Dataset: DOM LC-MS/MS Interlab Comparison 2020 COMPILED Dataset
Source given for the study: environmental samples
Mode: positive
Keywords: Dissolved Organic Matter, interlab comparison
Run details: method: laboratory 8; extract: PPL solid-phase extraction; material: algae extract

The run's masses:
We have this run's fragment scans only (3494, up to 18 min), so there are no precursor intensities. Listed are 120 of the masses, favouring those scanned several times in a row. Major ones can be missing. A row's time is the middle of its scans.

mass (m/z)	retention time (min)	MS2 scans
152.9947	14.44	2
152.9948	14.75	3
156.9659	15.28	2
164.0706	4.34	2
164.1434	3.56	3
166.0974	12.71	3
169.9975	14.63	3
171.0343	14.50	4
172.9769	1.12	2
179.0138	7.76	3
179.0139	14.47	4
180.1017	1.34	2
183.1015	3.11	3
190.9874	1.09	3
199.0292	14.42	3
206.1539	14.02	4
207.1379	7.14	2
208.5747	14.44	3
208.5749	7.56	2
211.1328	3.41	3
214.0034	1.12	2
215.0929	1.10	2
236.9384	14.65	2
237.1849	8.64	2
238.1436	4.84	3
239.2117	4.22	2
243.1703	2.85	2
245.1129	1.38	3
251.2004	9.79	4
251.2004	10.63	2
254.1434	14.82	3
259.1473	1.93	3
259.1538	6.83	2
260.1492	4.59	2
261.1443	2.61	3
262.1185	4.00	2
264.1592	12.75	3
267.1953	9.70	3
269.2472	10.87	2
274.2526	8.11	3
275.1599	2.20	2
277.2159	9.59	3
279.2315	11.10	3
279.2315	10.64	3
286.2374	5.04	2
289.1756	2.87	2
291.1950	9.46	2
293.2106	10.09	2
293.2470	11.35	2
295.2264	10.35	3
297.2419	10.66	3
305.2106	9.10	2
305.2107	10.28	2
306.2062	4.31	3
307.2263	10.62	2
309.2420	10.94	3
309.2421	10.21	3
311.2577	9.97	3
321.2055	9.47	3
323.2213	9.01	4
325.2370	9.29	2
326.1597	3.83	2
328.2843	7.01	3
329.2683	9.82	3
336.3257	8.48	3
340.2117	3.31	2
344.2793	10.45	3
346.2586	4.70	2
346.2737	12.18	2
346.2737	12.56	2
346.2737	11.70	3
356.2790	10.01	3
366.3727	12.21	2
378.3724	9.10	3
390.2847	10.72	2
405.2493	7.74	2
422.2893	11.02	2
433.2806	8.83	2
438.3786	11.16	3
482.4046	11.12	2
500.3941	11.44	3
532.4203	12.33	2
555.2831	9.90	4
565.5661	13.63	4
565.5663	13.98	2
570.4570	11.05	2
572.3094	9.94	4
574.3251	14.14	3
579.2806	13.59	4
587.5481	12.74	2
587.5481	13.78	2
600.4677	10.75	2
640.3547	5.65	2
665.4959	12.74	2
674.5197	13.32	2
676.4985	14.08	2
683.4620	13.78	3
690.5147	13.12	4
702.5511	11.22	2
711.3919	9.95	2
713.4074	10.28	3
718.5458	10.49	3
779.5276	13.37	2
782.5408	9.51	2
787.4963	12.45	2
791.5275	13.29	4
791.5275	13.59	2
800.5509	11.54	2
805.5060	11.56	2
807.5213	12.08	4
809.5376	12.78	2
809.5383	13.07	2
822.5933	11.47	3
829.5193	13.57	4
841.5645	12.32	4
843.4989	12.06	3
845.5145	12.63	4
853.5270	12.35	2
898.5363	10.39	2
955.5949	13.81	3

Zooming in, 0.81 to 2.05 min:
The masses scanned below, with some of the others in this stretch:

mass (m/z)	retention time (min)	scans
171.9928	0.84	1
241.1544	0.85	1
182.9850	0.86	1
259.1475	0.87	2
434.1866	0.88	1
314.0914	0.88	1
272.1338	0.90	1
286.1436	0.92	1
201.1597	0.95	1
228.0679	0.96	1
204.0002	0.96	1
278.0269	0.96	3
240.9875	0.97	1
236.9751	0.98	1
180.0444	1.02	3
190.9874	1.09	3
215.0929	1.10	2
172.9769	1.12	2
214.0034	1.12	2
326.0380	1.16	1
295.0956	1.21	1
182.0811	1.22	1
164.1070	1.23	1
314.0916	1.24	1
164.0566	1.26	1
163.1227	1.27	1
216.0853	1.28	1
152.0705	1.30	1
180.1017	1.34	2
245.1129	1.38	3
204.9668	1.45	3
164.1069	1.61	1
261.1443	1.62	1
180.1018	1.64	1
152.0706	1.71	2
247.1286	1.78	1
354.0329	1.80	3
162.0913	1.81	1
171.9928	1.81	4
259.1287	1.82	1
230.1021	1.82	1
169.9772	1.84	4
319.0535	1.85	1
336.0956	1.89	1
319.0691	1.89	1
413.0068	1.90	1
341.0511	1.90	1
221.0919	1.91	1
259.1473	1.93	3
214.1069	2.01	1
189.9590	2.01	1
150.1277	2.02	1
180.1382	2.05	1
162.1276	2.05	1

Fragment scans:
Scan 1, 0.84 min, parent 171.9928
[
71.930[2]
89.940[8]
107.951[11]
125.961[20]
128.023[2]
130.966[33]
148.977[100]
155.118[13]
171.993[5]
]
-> Likely inorganic or metal-containing ion. Estimated probability 0.80.

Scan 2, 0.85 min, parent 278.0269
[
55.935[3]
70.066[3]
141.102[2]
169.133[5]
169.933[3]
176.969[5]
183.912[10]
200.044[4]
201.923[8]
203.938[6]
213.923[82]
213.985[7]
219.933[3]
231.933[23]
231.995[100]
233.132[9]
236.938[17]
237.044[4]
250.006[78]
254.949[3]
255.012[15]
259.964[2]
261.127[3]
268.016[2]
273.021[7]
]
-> Likely metal adduct ion. Estimated probability 0.59.

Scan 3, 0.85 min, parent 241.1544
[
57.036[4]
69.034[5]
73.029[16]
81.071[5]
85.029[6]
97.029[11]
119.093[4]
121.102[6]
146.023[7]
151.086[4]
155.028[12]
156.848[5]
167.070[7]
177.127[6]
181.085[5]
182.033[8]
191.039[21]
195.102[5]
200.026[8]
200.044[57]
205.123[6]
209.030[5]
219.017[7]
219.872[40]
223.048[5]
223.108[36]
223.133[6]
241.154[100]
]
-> Tentative composition C12H21N2O3+. Another ion of the same compound would help confirm this.

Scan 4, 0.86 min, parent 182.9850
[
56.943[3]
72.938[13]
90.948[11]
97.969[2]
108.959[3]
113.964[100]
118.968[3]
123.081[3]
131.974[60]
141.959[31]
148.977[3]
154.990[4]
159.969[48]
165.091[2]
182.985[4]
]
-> Likely inorganic or metal-containing ion. Estimated probability 0.80.

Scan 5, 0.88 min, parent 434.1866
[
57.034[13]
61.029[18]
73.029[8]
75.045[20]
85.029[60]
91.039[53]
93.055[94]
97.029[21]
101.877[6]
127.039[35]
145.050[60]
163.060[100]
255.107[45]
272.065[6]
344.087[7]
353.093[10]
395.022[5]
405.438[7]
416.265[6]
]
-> Ion C15H32NO13+, likely [M+NH4]+ of C15H28O13; structure open. Estimated probability 0.98. Likely class: Glycerolipids.
Chance of each structure for C15H28O13 [M+NH4]+:
OCC(O)COC1OC(COC2OC(CO)C(O)C(O)C2O)C(O)C(O)C1O 9%
OCC1OC(OCC(O)COC2OC(CO)C(O)C(O)C2O)C(O)C(O)C1O 5%
2-(D-glucopyranosyloxy)-3-hydroxypropyl D-galactopyranoside, OCC(COC1OC(CO)C(O)C(O)C1O)OC1OC(CO)C(O)C(O)C1O 4%
not listed 82%
Peaks:
57.034 = C3H5O+
61.029 = C2H5O2+
73.029 = C3H5O2+
75.045 = C3H7O2+
85.029 = C4H5O2+
91.039 = C3H7O3+
93.055 = C3H9O3+
97.029 = C5H5O2+
127.039 = C6H7O3+
145.050 = C6H9O4+
163.060 = C6H11O5+
255.107 = C9H19O8+

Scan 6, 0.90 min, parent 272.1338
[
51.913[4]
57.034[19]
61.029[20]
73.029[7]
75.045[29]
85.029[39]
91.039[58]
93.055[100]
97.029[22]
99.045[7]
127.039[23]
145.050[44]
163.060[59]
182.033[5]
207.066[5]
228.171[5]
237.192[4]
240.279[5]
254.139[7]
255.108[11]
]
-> Tentatively 2-(alpha-galactosyl)glycerol, OCC(CO)OC1OC(CO)C(O)C(O)C1O or a related isomer (C9H18O8, [M+NH4]+). Estimated probability 0.62. Likely class: Glycerolipids.
Peaks:
57.034 = C3H5O+
61.029 = C2H5O2+
73.029 = C3H5O2+
75.045 = C3H7O2+
85.029 = C4H5O2+
91.039 = C3H7O3+
93.055 = C3H9O3+
97.029 = C5H5O2+
99.045 = C5H7O2+
127.039 = C6H7O3+
145.050 = C6H9O4+
163.060 = C6H11O5+
255.108 = C9H19O8+

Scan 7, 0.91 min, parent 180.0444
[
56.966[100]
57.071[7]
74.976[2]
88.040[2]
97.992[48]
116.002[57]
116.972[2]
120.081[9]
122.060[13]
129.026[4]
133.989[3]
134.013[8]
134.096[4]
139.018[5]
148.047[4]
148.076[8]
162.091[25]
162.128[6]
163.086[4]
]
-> Likely calcium adduct ion: CaC6H10N3O+. Estimated probability 0.77.

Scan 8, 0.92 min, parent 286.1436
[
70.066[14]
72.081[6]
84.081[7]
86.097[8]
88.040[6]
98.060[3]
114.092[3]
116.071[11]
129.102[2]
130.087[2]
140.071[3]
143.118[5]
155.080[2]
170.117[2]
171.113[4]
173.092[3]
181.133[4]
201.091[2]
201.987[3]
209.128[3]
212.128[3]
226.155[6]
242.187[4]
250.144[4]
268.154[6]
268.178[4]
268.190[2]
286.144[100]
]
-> Ion C17H20NO3+, likely [M+H]+ of C17H19NO3; structure open. Estimated probability 0.78.
Chance of each structure for C17H19NO3 [M+H]+:
hydromorphone, CN1CCC23c4c5ccc(O)c4OC2C(=O)CCC3C1C5 21%
not listed 79%
Peaks:
70.066 = C4H8N+
72.081 = C4H10N+
84.081 = C5H10N+
86.097 = C5H12N+
88.040 = C3H6NO2+
98.060 = C5H8NO+
114.092 = C6H12NO+
116.071 = C5H10NO2+
130.087 = C6H12NO2+
140.071 = C7H10NO2+
170.117 = C9H16NO2+
201.091 = C13H13O2+
286.144 = C17H20NO3+ precursor

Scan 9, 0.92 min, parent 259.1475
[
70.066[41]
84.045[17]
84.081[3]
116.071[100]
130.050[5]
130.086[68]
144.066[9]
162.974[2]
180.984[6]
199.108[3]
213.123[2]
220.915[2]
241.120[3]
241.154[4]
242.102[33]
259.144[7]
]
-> Small ions: 130.086 C6H12NO2+, 116.071 C5H10NO2+, 84.045 C4H6NO+. No formula scored well. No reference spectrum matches.

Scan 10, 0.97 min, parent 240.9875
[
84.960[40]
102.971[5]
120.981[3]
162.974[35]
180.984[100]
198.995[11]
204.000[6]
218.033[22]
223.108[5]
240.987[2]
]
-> Likely inorganic or metal-containing ion. Estimated probability 0.80.

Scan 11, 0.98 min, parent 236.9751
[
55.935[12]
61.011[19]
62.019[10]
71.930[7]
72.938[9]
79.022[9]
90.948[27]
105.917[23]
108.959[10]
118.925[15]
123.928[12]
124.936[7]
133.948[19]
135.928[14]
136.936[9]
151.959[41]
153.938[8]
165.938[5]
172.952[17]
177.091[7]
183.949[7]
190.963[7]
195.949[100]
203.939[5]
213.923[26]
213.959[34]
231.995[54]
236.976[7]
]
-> Likely inorganic or metal-containing ion. Estimated probability 0.80.

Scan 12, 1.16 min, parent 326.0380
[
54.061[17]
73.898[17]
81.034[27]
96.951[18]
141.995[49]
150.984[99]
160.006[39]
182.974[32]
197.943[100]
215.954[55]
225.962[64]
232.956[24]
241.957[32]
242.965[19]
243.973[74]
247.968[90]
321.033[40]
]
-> Likely inorganic or metal-containing ion. Estimated probability 0.80.

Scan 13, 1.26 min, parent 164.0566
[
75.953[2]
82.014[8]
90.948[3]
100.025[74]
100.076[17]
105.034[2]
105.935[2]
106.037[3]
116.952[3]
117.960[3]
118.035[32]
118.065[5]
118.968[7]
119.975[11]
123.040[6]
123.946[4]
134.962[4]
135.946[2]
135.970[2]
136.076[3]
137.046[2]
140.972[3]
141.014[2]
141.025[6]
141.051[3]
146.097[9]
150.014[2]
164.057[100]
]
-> Tentative composition C6H6N5O+. May be an in-source fragment. Estimated probability 0.79.

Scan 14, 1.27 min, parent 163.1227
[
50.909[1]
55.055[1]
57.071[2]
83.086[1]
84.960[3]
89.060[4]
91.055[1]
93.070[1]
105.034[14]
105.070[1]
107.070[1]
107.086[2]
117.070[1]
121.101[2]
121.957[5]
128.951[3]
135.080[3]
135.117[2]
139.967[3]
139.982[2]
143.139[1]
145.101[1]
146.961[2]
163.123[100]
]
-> Tentative composition C10H15N2+. This spectrum alone may not be enough to confirm it.

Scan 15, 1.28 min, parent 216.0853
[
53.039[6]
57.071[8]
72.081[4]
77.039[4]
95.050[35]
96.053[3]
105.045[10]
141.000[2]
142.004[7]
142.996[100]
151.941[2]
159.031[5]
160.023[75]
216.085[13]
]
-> Mass differences fit C4H8 to 160.023. Small ions: 105.045 C6H5N2+, 95.050 C6H7O+. Candidate ion formulas, none certain: C8H11N5NaO+ 0.09. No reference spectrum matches.

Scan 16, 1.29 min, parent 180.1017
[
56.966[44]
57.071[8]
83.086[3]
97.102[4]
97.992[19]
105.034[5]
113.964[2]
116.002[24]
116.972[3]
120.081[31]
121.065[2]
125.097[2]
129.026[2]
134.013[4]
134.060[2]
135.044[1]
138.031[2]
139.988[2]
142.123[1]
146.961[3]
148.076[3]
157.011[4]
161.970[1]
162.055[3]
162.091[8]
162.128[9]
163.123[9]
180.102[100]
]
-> Ion C10H14NO2+, likely [M+H]+ of C10H13NO2; structure open.

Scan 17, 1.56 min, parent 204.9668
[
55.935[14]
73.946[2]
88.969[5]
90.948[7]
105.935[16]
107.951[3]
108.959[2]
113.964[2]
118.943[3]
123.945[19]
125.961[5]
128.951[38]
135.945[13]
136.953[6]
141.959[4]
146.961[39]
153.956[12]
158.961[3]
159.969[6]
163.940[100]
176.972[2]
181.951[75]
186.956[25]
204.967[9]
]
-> Likely inorganic or metal-containing ion. Estimated probability 0.80.

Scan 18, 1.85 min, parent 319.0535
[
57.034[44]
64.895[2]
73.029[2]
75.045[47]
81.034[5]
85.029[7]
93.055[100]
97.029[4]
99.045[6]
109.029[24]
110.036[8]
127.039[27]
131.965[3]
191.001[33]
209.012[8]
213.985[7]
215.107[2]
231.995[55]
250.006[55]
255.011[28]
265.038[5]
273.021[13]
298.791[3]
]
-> Small ions: 127.039 C6H7O3+, 109.029 C6H5O2+, 99.045 C5H7O2+, 93.055 C3H9O3+, 85.029 C4H5O2+, 81.034 C5H5O+. No formula scored well. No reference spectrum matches.

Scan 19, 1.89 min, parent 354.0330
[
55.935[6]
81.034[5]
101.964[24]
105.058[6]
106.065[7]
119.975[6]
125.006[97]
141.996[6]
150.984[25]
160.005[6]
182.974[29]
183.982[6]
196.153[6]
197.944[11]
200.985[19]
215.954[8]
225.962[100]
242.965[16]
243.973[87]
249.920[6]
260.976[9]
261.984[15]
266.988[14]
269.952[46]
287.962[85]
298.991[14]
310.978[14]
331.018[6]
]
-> Likely inorganic or metal-containing ion. Estimated probability 0.80.

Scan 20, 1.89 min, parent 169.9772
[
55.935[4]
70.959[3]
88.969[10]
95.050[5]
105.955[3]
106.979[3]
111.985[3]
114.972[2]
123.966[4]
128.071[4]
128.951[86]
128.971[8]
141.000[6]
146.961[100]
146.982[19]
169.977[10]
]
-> Likely inorganic or metal-containing ion. Estimated probability 0.80.

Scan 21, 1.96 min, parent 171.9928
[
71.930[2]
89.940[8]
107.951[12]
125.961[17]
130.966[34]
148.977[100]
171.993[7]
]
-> Likely inorganic or metal-containing ion. Estimated probability 0.80.

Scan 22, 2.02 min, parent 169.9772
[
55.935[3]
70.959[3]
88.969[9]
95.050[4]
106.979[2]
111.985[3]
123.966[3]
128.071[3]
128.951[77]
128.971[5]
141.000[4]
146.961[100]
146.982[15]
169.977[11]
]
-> Likely inorganic or metal-containing ion. Estimated probability 0.80.

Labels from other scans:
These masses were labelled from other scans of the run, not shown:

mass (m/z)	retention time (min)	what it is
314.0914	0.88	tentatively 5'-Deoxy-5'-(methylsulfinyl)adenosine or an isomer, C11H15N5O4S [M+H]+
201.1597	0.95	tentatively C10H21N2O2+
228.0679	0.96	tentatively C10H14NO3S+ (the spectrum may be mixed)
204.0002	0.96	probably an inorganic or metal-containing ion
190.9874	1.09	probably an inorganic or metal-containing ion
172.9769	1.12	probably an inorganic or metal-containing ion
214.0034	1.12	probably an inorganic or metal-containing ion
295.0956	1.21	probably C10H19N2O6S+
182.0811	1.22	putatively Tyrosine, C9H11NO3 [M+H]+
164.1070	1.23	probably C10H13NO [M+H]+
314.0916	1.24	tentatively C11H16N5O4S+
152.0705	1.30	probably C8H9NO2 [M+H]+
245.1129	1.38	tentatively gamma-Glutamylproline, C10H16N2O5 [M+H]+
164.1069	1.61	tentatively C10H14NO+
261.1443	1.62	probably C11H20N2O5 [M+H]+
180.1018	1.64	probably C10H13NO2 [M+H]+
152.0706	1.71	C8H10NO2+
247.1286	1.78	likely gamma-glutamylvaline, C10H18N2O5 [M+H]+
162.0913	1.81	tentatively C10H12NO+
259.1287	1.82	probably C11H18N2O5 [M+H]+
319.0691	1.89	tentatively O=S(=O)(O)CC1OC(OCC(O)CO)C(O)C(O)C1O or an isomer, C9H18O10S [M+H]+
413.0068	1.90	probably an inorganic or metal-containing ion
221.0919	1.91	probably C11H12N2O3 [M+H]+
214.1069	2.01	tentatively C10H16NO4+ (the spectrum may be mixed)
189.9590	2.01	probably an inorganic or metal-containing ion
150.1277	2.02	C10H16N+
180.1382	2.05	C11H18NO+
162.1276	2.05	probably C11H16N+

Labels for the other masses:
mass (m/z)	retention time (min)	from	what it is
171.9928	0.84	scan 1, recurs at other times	probably an inorganic or metal-containing ion (perhaps background, or a peak's tail)
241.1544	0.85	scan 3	tentatively C12H21N2O3+
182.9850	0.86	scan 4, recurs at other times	probably an inorganic or metal-containing ion (perhaps background, or a peak's tail)
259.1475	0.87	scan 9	unknown
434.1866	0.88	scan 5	probably C15H28O13 [M+NH4]+
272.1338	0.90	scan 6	tentatively 2-(alpha-galactosyl)glycerol or an isomer, C9H18O8 [M+NH4]+
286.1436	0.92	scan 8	probably C17H19NO3 [M+H]+
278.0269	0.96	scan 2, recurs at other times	probably a metal adduct ion (perhaps background, or a peak's tail)
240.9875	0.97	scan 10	probably an inorganic or metal-containing ion
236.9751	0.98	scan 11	probably an inorganic or metal-containing ion
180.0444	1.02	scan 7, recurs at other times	probably a calcium adduct ion (perhaps background, or a peak's tail)
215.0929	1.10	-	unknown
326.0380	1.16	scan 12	probably an inorganic or metal-containing ion
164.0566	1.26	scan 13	tentatively C6H6N5O+
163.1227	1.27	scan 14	tentatively C10H15N2+
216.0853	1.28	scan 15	unknown
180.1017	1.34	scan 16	probably C10H13NO2 [M+H]+
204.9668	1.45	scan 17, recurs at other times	probably an inorganic or metal-containing ion (perhaps background, or a peak's tail)
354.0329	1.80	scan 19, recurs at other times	probably an inorganic or metal-containing ion (perhaps background, or a peak's tail)
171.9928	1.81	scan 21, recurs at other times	probably an inorganic or metal-containing ion (perhaps background, or a peak's tail)
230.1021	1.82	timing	probably [M+H-NH3]+ of the molecule that gives 247.1286 (likely gamma-glutamylvaline)
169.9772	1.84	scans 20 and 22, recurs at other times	probably an inorganic or metal-containing ion (perhaps background, or a peak's tail)
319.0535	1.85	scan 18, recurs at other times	unknown (perhaps background, or a peak's tail)
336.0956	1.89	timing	probably [M+NH4]+ of the molecule that gives 319.0691 (tentatively O=S(=O)(O)CC1OC(OCC(O)CO)C(O)C(O)C1O or an isomer)
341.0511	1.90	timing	probably [M+Na]+ of the molecule that gives 319.0691 (tentatively O=S(=O)(O)CC1OC(OCC(O)CO)C(O)C(O)C1O or an isomer)
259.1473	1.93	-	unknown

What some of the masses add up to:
- At 1.78 min, 2 masses probably come from one molecule, likely gamma-glutamylvaline (C10H18N2O5): 247.1286 [M+H]+ and 230.1021 [M+H-NH3]+.
- At 1.89 min, 3 masses probably come from one molecule, tentatively O=S(=O)(O)CC1OC(OCC(O)CO)C(O)C(O)C1O or an isomer (C9H18O10S): 319.0691 [M+H]+, 341.0511 [M+Na]+ and 336.0956 [M+NH4]+.